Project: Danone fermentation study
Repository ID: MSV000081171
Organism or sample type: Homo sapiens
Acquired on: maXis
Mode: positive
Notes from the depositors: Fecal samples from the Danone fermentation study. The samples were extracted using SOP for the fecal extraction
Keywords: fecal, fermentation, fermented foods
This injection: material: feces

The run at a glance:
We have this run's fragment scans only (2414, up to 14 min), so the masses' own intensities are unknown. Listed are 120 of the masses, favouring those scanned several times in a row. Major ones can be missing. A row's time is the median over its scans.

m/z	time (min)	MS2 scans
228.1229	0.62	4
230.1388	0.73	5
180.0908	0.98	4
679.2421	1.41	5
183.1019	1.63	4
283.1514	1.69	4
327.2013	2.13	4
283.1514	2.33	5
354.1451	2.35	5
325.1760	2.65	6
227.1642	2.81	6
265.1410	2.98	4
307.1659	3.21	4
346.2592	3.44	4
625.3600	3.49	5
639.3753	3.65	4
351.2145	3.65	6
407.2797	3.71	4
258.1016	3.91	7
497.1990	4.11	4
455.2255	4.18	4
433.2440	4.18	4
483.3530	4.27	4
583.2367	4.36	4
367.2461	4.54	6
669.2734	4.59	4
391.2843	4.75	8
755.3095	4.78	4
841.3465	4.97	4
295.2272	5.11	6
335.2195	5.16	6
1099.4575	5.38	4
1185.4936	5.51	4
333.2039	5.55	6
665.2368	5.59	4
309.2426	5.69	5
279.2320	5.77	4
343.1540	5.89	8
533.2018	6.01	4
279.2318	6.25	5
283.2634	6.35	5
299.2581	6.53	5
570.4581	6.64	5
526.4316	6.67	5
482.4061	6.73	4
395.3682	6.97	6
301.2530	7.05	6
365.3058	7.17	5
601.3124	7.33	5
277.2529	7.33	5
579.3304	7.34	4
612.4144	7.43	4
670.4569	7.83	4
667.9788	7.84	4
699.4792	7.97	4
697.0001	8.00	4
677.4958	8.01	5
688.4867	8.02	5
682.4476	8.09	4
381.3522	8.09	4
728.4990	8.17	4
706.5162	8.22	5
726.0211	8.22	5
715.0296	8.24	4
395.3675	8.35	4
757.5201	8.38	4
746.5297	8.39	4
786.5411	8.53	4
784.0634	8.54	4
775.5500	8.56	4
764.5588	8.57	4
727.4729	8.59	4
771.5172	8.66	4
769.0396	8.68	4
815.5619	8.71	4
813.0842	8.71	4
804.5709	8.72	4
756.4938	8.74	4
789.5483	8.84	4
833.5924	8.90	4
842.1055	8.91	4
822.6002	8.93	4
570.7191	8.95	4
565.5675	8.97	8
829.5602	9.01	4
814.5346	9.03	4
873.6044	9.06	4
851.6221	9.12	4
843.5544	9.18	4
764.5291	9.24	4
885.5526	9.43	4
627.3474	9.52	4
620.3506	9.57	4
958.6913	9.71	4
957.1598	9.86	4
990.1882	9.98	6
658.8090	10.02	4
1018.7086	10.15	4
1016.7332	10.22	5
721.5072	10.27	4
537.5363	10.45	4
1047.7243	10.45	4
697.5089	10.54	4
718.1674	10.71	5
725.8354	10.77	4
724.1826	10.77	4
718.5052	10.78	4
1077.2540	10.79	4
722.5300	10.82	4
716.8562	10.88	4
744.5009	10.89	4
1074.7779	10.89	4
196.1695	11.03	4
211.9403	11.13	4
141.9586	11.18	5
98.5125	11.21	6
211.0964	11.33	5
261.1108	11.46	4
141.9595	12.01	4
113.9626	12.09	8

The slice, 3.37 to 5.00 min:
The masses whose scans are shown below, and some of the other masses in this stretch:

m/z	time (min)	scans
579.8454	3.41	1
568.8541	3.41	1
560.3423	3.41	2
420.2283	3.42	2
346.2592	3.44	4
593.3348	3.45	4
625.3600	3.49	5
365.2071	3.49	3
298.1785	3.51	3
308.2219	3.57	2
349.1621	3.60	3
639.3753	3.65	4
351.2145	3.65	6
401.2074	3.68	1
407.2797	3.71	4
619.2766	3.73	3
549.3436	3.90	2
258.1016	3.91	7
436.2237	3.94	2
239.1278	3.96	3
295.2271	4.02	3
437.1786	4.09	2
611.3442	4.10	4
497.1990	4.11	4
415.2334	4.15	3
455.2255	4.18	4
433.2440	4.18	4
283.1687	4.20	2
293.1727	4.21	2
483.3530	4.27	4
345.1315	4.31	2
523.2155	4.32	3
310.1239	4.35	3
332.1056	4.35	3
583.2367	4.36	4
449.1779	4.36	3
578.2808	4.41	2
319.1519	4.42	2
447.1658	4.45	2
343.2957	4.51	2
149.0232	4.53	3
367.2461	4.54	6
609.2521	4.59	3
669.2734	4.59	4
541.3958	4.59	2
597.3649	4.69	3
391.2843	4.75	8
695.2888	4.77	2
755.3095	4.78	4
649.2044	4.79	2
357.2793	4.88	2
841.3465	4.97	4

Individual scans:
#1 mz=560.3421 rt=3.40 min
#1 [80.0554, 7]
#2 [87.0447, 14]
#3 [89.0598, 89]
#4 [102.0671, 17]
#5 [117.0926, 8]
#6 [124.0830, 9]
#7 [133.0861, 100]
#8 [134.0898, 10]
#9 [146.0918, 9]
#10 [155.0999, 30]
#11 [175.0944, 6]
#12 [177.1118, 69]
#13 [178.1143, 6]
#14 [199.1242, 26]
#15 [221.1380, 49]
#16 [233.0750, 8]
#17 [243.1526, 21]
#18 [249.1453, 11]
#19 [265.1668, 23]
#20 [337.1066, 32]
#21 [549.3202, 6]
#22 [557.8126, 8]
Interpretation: Tentative composition C28H50NO10+. This scan alone may not settle the call. Confidence 0.81.
Peaks: 265.1668 = C15H23NO3+•; 221.1380 = C10H21O5+; 177.1118 = C8H17O4+; 133.0861 = C6H13O3+; 89.0598 = C4H9O2+; 87.0447 = C4H7O2+

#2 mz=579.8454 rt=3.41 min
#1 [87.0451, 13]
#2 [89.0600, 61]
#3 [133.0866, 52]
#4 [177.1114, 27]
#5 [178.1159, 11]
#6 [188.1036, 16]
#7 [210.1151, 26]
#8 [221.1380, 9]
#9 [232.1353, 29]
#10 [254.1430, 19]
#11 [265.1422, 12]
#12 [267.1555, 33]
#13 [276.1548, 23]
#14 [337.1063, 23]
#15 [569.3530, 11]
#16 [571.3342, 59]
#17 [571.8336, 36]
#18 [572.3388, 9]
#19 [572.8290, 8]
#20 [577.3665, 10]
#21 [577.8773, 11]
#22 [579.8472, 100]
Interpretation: Fragments with one fitting formula: 133.0866 C6H13O3+, 89.0600 C4H9O2+. Possible markers: 133.0866 (polyethylene glycol unit), 89.0600 (polyethylene glycol unit). No confident formula. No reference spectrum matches.

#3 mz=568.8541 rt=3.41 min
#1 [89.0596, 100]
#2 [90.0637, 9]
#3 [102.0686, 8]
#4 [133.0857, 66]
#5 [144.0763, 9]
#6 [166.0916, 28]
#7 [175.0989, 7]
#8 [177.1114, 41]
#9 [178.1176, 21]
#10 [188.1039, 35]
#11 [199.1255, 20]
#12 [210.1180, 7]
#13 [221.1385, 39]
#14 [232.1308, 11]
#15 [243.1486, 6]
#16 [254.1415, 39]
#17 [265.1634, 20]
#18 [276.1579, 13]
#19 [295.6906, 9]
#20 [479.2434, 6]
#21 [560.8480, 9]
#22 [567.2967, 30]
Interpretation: Fragments with one fitting formula: 144.0763 C5H10N3O2+, 89.0596 C4H9O2+. Possible markers: 89.0596 (polyethylene glycol unit). No confident formula. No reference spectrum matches.

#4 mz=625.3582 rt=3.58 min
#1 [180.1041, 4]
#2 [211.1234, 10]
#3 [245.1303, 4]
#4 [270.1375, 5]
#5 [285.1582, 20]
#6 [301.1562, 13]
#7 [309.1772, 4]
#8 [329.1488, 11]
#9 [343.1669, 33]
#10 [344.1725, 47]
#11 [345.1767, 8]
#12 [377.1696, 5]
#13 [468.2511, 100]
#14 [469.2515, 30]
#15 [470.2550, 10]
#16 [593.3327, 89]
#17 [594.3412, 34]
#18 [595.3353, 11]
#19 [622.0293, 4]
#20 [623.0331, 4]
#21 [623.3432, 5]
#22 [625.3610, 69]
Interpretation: Ion C34H49N4O7+, likely [M+H]+ of C34H48N4O7; structure open. Confidence 0.91. Class: Tetrapyrroles and derivatives.
Peaks: 625.3610 = precursor; 594.3412 = C33H46N4O6+•; 593.3327 = C33H45N4O6+ (CH4O lost); 377.1696 = C19H25N2O6+; 344.1725 = C19H24N2O4+•; 343.1669 = C19H23N2O4+; 329.1488 = C18H21N2O4+; 309.1772 = C11H25N4O6+; 301.1562 = C17H21N2O3+; 285.1582 = C14H23NO5+•; 211.1234 = C14H15N2+

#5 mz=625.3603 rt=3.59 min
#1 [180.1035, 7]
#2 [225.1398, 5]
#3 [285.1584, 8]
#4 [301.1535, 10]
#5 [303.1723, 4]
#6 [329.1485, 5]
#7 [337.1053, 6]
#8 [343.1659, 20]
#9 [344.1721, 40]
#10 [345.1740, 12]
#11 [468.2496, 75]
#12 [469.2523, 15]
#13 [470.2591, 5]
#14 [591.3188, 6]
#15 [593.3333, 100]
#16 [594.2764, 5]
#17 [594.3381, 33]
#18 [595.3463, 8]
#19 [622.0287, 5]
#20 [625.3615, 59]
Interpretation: Ion C34H49N4O7+, likely [M+H]+ of C34H48N4O7; structure open. Confidence 0.90. Class: Tetrapyrroles and derivatives.
Peaks: 625.3615 = precursor; 593.3333 = C33H45N4O6+ (CH4O lost); 591.3188 = C33H43N4O6+; 468.2496 = C26H34N3O5+; 344.1721 = C16H26NO7+; 343.1659 = C19H23N2O4+; 329.1485 = C18H21N2O4+; 301.1535 = C17H21N2O3+; 225.1398 = C15H17N2+

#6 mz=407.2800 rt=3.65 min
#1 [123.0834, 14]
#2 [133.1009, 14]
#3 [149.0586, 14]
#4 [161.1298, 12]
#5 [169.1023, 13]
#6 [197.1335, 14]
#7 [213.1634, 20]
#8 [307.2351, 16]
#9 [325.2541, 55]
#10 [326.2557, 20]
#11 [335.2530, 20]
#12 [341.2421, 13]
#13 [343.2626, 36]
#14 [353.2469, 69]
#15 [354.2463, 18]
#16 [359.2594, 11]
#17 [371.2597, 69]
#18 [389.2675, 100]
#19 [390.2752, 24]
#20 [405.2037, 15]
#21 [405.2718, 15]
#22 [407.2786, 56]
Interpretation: Composition C24H39O5+; not identified further. Confidence 0.99.
Peaks: 407.2786 = precursor; 390.2752 = C24H38O4+•; 389.2675 = C24H37O4+ (H2O lost); 371.2597 = C24H35O3+ (2 H2O lost); 359.2594 = C23H35O3+ (CH4O2 lost); 353.2469 = C24H33O2+ (3 H2O lost); 343.2626 = C23H35O2+ (CH2O2 + H2O lost); 325.2541 = C23H33O+; 213.1634 = C16H21+; 197.1335 = C15H17+; 133.1009 = C10H13+

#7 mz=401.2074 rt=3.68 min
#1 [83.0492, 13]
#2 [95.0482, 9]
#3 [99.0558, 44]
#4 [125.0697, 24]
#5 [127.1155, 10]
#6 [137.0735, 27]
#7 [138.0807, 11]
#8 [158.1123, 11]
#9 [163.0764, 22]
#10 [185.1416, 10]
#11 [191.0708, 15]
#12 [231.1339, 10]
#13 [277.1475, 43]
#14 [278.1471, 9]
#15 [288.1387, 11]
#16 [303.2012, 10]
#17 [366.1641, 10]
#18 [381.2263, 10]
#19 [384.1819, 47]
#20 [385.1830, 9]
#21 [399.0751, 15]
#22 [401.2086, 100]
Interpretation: Tentative composition C22H29N2O5+.

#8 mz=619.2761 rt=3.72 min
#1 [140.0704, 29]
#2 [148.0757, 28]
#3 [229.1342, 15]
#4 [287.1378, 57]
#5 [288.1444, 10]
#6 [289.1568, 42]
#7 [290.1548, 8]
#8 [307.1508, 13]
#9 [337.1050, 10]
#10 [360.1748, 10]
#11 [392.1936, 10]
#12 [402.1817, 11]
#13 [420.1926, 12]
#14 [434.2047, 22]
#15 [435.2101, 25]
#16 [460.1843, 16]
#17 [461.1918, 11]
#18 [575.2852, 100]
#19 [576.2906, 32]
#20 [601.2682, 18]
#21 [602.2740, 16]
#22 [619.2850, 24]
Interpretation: Ion C33H39N4O8+, likely [M+H]+ of C33H38N4O8; structure open. Confidence 0.95. Class: Tetrapyrroles and derivatives.
Peaks: 602.2740 = C33H38N4O7+•; 601.2682 = C33H37N4O7+ (H2O lost); 575.2852 = C32H39N4O6+ (CO2 lost); 461.1918 = C23H29N2O8+; 460.1843 = C23H28N2O8+•; 434.2047 = C22H30N2O7+•; 420.1926 = C24H26N3O4+; 402.1817 = C24H24N3O3+; 360.1748 = C27H22N+; 307.1508 = C12H23N2O7+; 290.1548 = C20H20NO+; 289.1568 = C19H19N3+•; 288.1444 = C13H22NO6+; 287.1378 = C16H19N2O3+; 229.1342 = C14H17N2O+; 148.0757 = C9H10NO+; 140.0704 = C7H10NO2+
Possible structures for C33H38N4O8 [M+H]+ (probability): C=CC1=C(C)C(Cc2[nH]c(C3c4[nH]c(CC5NC(=O)C(C)=C5CCO)c(C)c4C(=O)C3C(=O)O)c(CCC(=O)O)c2C)NC1=O (in silico), p=16%; none of these, p=84%

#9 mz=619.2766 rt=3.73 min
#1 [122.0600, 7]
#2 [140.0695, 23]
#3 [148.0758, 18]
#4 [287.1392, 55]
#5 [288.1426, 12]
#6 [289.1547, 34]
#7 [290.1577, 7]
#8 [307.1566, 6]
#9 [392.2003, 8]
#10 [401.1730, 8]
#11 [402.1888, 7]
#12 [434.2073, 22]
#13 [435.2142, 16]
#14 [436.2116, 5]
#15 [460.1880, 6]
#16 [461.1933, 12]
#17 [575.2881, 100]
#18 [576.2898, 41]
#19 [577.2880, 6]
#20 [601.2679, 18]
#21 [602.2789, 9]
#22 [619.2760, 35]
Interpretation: Ion C33H39N4O8+, likely [M+H]+ of C33H38N4O8; structure open. Confidence 0.97. Class: Tetrapyrroles and derivatives.
Peaks: 619.2760 = precursor; 601.2679 = C33H37N4O7+ (H2O lost); 575.2881 = C32H39N4O6+ (CO2 lost); 461.1933 = C23H29N2O8+; 460.1880 = C26H26N3O5+; 435.2142 = C22H31N2O7+; 434.2073 = C25H28N3O4+; 402.1888 = C17H28N3O8+; 392.2003 = C28H26NO+; 307.1566 = C18H19N4O+; 289.1547 = C16H21N2O3+; 287.1392 = C16H19N2O3+; 148.0758 = C9H10NO+; 140.0695 = C5H8N4O+•; 122.0600 = C7H8NO+
Possible structures for C33H38N4O8 [M+H]+ (probability): C=CC1=C(C)C(Cc2[nH]c(C3c4[nH]c(CC5NC(=O)C(C)=C5CCO)c(C)c4C(=O)C3C(=O)O)c(CCC(=O)O)c2C)NC1=O (in silico), p=16%; none of these, p=84%

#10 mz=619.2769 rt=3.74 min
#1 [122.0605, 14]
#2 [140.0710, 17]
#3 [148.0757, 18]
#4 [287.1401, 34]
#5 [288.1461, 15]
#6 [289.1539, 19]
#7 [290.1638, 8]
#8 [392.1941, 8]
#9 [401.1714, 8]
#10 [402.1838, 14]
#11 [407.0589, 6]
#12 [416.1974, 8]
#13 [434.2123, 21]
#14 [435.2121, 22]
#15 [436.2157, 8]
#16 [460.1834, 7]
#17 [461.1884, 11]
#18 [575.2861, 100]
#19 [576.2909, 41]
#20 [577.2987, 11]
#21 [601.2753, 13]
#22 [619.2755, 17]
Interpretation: Ion C33H39N4O8+, likely [M+H]+ of C33H38N4O8; structure open. Confidence 0.95. Class: Tetrapyrroles and derivatives.
Peaks: 619.2755 = precursor; 575.2861 = C32H39N4O6+ (CO2 lost); 461.1884 = C30H25N2O3+; 435.2121 = C22H31N2O7+; 434.2123 = C30H28NO2+; 416.1974 = C25H26N3O3+; 402.1838 = C26H26O4+•; 401.1714 = C21H25N2O6+; 289.1539 = C16H21N2O3+; 287.1401 = C16H19N2O3+; 148.0757 = C9H10NO+; 140.0710 = C7H10NO2+; 122.0605 = C7H8NO+
Possible structures for C33H38N4O8 [M+H]+ (probability): C=CC1=C(C)C(Cc2[nH]c(C3c4[nH]c(CC5NC(=O)C(C)=C5CCO)c(C)c4C(=O)C3C(=O)O)c(CCC(=O)O)c2C)NC1=O (in silico), p=16%; none of these, p=84%

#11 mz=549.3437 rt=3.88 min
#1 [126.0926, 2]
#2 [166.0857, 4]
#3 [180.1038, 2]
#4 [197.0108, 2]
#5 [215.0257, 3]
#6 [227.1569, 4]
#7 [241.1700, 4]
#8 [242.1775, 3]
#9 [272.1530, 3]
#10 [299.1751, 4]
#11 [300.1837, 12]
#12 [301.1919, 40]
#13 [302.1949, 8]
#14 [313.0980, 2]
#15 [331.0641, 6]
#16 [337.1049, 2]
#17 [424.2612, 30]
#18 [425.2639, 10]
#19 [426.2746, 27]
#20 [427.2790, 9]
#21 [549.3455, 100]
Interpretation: Ion C32H45N4O4+, likely [M+H]+ of C32H44N4O4; structure open. Confidence 0.93. Class: Tetrapyrroles and derivatives.
Peaks: 549.3455 = precursor; 426.2746 = C25H36N3O3+; 301.1919 = C18H25N2O2+; 300.1837 = C18H24N2O2+•; 299.1751 = C18H23N2O2+; 241.1700 = C16H21N2+; 166.0857 = C9H12NO2+

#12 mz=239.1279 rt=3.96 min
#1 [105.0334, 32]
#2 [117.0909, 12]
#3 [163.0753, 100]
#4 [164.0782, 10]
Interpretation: Ion C13H19O4+, likely [M+H]+ of C13H18O4; structure open. Confidence 1.00. Class: Benzene and substituted derivatives.
Peaks: 163.0753 = C10H11O2+ (C3H8O2 lost); 117.0909 = C6H13O2+; 105.0334 = C7H5O+

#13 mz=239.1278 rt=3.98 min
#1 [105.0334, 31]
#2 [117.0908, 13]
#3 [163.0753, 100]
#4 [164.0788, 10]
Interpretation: Ion C13H19O4+, likely [M+H]+ of C13H18O4; structure open. Confidence 1.00. Class: Benzene and substituted derivatives.
Peaks: 163.0753 = C10H11O2+ (C3H8O2 lost); 117.0908 = C6H13O2+; 105.0334 = C7H5O+

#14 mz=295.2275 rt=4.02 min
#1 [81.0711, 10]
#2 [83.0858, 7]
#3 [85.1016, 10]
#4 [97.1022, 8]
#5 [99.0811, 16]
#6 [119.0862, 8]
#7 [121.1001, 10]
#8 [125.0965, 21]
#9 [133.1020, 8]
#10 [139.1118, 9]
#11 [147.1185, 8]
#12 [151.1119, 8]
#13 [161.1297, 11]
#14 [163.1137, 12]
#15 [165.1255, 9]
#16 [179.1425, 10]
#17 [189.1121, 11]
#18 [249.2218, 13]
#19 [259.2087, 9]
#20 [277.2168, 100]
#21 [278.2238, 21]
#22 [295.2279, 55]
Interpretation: Composition C18H31O3+; not identified further. Confidence 1.00.
Peaks: 295.2279 = precursor; 278.2238 = C18H30O2+•; 277.2168 = C18H29O2+ (H2O lost); 249.2218 = C17H29O+ (CH2O2 lost); 179.1425 = C12H19O+; 151.1119 = C10H15O+; 139.1118 = C9H15O+; 133.1020 = C10H13+; 125.0965 = C8H13O+; 119.0862 = C9H11+; 99.0811 = C6H11O+; 97.1022 = C7H13+; 85.1016 = C6H13+; 83.0858 = C6H11+

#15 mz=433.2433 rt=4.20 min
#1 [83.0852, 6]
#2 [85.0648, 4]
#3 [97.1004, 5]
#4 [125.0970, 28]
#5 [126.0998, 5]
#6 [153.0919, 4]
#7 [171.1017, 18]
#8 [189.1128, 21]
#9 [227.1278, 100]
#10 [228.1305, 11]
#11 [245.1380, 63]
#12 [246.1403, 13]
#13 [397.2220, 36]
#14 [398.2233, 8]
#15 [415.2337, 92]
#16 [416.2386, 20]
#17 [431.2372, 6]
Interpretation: Tentative composition C21H37O9+.
Peaks: 415.2337 = C21H35O8+ (H2O lost); 397.2220 = C21H33O7+ (2 H2O lost); 245.1380 = C12H21O5+; 227.1278 = C12H19O4+; 189.1128 = C9H17O4+; 171.1017 = C9H15O3+; 153.0919 = C9H13O2+; 125.0970 = C8H13O+; 97.1004 = C7H13+; 85.0648 = C5H9O+; 83.0852 = C6H11+

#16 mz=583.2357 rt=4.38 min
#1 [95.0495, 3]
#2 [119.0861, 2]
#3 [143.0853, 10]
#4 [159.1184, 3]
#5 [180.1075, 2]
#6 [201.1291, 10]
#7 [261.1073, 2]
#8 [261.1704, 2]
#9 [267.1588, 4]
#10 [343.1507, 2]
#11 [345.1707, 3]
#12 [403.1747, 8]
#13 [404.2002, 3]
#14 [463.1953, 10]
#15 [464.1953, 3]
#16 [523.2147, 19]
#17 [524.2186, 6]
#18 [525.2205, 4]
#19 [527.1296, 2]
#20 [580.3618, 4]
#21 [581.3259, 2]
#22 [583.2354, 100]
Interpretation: Composition C26H40NaO13+; not identified further. Confidence 0.95.
Peaks: 583.2354 = precursor; 523.2147 = C24H36NaO11+ (C2H4O2 lost); 403.1747 = C20H28NaO7+; 345.1707 = C20H25O5+; 343.1507 = C18H24NaO5+; 267.1588 = C15H23O4+; 261.1704 = C13H25O5+; 143.0853 = C11H11+; 119.0861 = C9H11+; 95.0495 = C6H7O+

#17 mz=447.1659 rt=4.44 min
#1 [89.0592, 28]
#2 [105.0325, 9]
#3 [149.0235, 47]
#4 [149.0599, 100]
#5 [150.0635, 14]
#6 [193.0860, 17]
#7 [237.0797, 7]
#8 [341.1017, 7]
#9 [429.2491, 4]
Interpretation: Ion C23H27O9+, likely [M+H]+ of C23H26O9; structure open. Confidence 0.94. Class: Benzene and substituted derivatives.
Peaks: 341.1017 = C19H17O6+; 193.0860 = C11H13O3+; 149.0599 = C9H9O2+; 149.0235 = C8H5O3+; 89.0592 = C4H9O2+
Possible structures for C23H26O9 [M+H]+ (probability): O=C(OCCOCCOC(=O)c1ccccc1C(=O)OCCOCCO)c1ccccc1 (in silico), p=22%; none of these, p=78%

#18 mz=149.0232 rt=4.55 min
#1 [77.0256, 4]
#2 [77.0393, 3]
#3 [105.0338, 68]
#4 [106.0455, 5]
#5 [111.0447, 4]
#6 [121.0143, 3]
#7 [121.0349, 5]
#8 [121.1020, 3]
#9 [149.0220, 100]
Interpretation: Composition C8H5O3+; not identified further. Confidence 0.91.
Peaks: 149.0220 = precursor; 105.0338 = C7H5O+ (CO2 lost); 77.0393 = C6H5+ (C2O3 lost)

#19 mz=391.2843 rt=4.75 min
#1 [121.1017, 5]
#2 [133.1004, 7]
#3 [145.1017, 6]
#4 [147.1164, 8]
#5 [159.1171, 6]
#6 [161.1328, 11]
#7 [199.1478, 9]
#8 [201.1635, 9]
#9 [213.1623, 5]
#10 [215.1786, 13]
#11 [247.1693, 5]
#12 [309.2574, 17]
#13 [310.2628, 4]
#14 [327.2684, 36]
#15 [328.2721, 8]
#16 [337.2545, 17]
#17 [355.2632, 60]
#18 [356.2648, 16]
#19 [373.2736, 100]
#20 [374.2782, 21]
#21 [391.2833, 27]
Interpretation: C24H38O4, [M+H]+: 12-Ketolithocholic acid or an isomer (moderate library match). CC(CCC(=O)O)C1CCC2C3CCC4CC(O)CCC4(C)C3CC(=O)C12C. Compound class: Lipids and lipid-like molecules > Steroids and steroid derivatives.
Peaks: 391.2833 = precursor; 373.2736 = C24H37O3+ (H2O lost); 355.2632 = C24H35O2+ (2 H2O lost); 327.2684 = C23H35O+ (CH2O2 + H2O lost); 309.2574 = C23H33+; 247.1693 = C16H23O2+; 215.1786 = C16H23+; 201.1635 = C15H21+; 199.1478 = C15H19+; 161.1328 = C12H17+; 159.1171 = C12H15+; 147.1164 = C11H15+; 145.1017 = C11H13+; 133.1004 = C10H13+; 121.1017 = C9H13+

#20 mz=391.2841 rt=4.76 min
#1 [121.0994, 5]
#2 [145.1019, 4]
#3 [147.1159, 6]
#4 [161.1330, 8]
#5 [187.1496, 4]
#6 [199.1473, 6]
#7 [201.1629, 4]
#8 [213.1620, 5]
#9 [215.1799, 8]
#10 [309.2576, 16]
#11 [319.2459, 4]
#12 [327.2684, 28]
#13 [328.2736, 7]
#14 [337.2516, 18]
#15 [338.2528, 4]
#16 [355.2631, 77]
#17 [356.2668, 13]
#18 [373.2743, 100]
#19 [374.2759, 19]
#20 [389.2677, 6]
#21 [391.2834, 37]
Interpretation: Composition C24H39O4+; not identified further. Confidence 1.00. Class: Steroids and steroid derivatives.
Peaks: 391.2834 = precursor; 373.2743 = C24H37O3+ (H2O lost); 355.2631 = C24H35O2+ (2 H2O lost); 337.2516 = C24H33O+ (3 H2O lost); 327.2684 = C23H35O+ (CH2O2 + H2O lost); 309.2576 = C23H33+; 215.1799 = C16H23+; 201.1629 = C15H21+; 199.1473 = C15H19+; 161.1330 = C12H17+; 145.1019 = C11H13+

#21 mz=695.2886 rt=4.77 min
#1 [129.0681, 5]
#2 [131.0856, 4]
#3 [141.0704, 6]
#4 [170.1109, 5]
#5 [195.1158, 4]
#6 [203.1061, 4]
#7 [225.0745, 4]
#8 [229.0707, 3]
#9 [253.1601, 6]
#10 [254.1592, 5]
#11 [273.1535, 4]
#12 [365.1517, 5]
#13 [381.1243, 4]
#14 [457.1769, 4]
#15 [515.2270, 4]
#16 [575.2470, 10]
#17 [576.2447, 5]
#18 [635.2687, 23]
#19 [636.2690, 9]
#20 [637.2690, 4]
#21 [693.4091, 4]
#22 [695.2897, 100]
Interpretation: Composition C32H48NaO15+; not identified further. Confidence 0.95.
Peaks: 695.2897 = precursor; 635.2687 = C30H44NaO13+ (C2H4O2 lost); 515.2270 = C26H36NaO9+; 253.1601 = C18H21O+; 229.0707 = C10H13O6+; 225.0745 = C9H14NaO5+; 203.1061 = C13H15O2+; 141.0704 = C11H9+; 131.0856 = C10H11+

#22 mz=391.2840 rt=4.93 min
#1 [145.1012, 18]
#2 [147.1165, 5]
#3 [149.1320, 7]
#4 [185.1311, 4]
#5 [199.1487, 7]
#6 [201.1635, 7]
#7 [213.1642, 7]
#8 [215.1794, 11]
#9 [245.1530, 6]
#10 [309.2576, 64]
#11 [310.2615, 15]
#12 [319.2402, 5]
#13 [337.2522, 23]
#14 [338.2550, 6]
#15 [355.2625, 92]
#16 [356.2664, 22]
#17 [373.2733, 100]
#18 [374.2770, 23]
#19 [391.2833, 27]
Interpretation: Level 2: 12-Ketolithocholic acid | C24H38O4 | [M+H]+ | OC1CCC2(C)C(CCC3C2CC(=O)C2(C)C(C(C)CCC(=O)O)CCC32)C1. Class: Lipids and lipid-like molecules / Steroids and steroid derivatives.
Peaks: 391.2833 = precursor; 373.2733 = C24H37O3+ (H2O lost); 355.2625 = C24H35O2+ (2 H2O lost); 337.2522 = C24H33O+ (3 H2O lost); 309.2576 = C23H33+; 245.1530 = C16H21O2+; 215.1794 = C16H23+; 213.1642 = C16H21+; 201.1635 = C15H21+; 199.1487 = C15H19+; 149.1320 = C11H17+; 145.1012 = C11H13+

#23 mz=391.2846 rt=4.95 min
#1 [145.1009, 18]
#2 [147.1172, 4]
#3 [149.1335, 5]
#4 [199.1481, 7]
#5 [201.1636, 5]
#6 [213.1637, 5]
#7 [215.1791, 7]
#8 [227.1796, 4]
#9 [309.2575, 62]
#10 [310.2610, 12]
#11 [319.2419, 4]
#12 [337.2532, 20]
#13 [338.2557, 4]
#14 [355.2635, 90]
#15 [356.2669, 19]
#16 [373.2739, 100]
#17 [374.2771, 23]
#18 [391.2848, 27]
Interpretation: Level 2: 12-Ketolithocholic acid | C24H38O4 | [M+H]+ | CC(CCC(=O)O)C1CCC2C3CCC4CC(O)CCC4(C)C3CC(=O)C12C. Class: Lipids and lipid-like molecules > Steroids and steroid derivatives.
Peaks: 391.2848 = precursor; 373.2739 = C24H37O3+ (H2O lost); 355.2635 = C24H35O2+ (2 H2O lost); 337.2532 = C24H33O+ (3 H2O lost); 319.2419 = C24H31+; 309.2575 = C23H33+; 227.1796 = C17H23+; 215.1791 = C16H23+; 213.1637 = C16H21+; 201.1636 = C15H21+; 199.1481 = C15H19+; 149.1335 = C11H17+; 145.1009 = C11H13+

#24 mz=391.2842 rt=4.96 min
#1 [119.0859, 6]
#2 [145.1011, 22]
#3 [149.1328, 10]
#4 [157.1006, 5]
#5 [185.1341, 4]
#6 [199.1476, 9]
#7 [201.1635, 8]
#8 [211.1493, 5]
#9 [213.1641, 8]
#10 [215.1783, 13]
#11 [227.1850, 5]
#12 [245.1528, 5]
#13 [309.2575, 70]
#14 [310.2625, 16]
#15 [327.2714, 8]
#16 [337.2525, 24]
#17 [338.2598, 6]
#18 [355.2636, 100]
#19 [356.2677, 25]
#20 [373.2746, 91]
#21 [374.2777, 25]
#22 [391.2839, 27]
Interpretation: Tentative: 12-Ketolithocholic acid (C24H38O4, [M+H]+), CC(CCC(=O)O)C1CCC2C3CCC4CC(O)CCC4(C)C3CC(=O)C12C, or a close isomer. Class: Lipids and lipid-like molecules > Steroids and steroid derivatives.
Peaks: 391.2839 = precursor; 373.2746 = C24H37O3+ (H2O lost); 355.2636 = C24H35O2+ (2 H2O lost); 337.2525 = C24H33O+ (3 H2O lost); 309.2575 = C23H33+; 245.1528 = C16H21O2+; 213.1641 = C16H21+; 201.1635 = C15H21+; 199.1476 = C15H19+; 149.1328 = C11H17+; 145.1011 = C11H13+

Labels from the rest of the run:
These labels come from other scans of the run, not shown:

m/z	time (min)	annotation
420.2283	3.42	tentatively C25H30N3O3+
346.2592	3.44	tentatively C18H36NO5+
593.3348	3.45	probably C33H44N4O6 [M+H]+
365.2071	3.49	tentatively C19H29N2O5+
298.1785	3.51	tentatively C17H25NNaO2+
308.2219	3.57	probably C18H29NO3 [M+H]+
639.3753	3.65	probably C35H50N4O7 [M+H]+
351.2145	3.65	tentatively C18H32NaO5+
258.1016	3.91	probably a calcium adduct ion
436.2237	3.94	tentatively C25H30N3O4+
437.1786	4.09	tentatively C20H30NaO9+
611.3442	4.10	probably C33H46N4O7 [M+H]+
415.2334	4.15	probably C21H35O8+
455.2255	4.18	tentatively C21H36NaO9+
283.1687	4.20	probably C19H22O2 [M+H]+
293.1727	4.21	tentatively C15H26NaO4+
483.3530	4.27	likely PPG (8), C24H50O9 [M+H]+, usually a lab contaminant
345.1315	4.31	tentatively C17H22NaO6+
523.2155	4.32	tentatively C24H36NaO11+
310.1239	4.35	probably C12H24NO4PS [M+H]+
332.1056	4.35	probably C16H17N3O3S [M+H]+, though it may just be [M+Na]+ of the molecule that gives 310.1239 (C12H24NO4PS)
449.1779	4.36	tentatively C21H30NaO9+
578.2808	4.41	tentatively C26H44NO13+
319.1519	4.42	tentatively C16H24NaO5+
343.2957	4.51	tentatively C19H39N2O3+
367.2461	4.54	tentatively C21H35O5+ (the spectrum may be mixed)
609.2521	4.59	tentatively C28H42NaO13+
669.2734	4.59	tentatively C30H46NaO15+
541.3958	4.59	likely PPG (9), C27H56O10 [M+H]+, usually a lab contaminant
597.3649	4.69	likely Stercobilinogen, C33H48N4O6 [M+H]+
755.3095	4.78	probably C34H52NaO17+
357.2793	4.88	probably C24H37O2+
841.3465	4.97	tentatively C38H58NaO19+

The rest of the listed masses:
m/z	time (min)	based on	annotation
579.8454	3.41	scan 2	unassigned
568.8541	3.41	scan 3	unassigned
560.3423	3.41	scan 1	tentatively C28H50NO10+, in a PEG-type series, so probably a contaminant
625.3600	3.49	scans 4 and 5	probably C34H48N4O7 [M+H]+
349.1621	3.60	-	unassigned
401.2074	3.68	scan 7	tentatively C22H29N2O5+
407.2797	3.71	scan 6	C24H39O5+
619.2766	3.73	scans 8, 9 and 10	probably C33H38N4O8 [M+H]+
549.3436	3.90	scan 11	probably C32H44N4O4 [M+H]+
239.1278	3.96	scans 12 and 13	probably C13H18O4 [M+H]+
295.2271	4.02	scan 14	C18H31O3+
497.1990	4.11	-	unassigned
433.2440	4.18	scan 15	tentatively C21H37O9+
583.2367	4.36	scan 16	C26H40NaO13+
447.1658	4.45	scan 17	probably C23H26O9 [M+H]+
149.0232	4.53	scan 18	C8H5O3+
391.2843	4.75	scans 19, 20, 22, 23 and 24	putatively 12-Ketolithocholic acid, C24H38O4 [M+H]+
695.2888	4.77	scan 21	C32H48NaO15+
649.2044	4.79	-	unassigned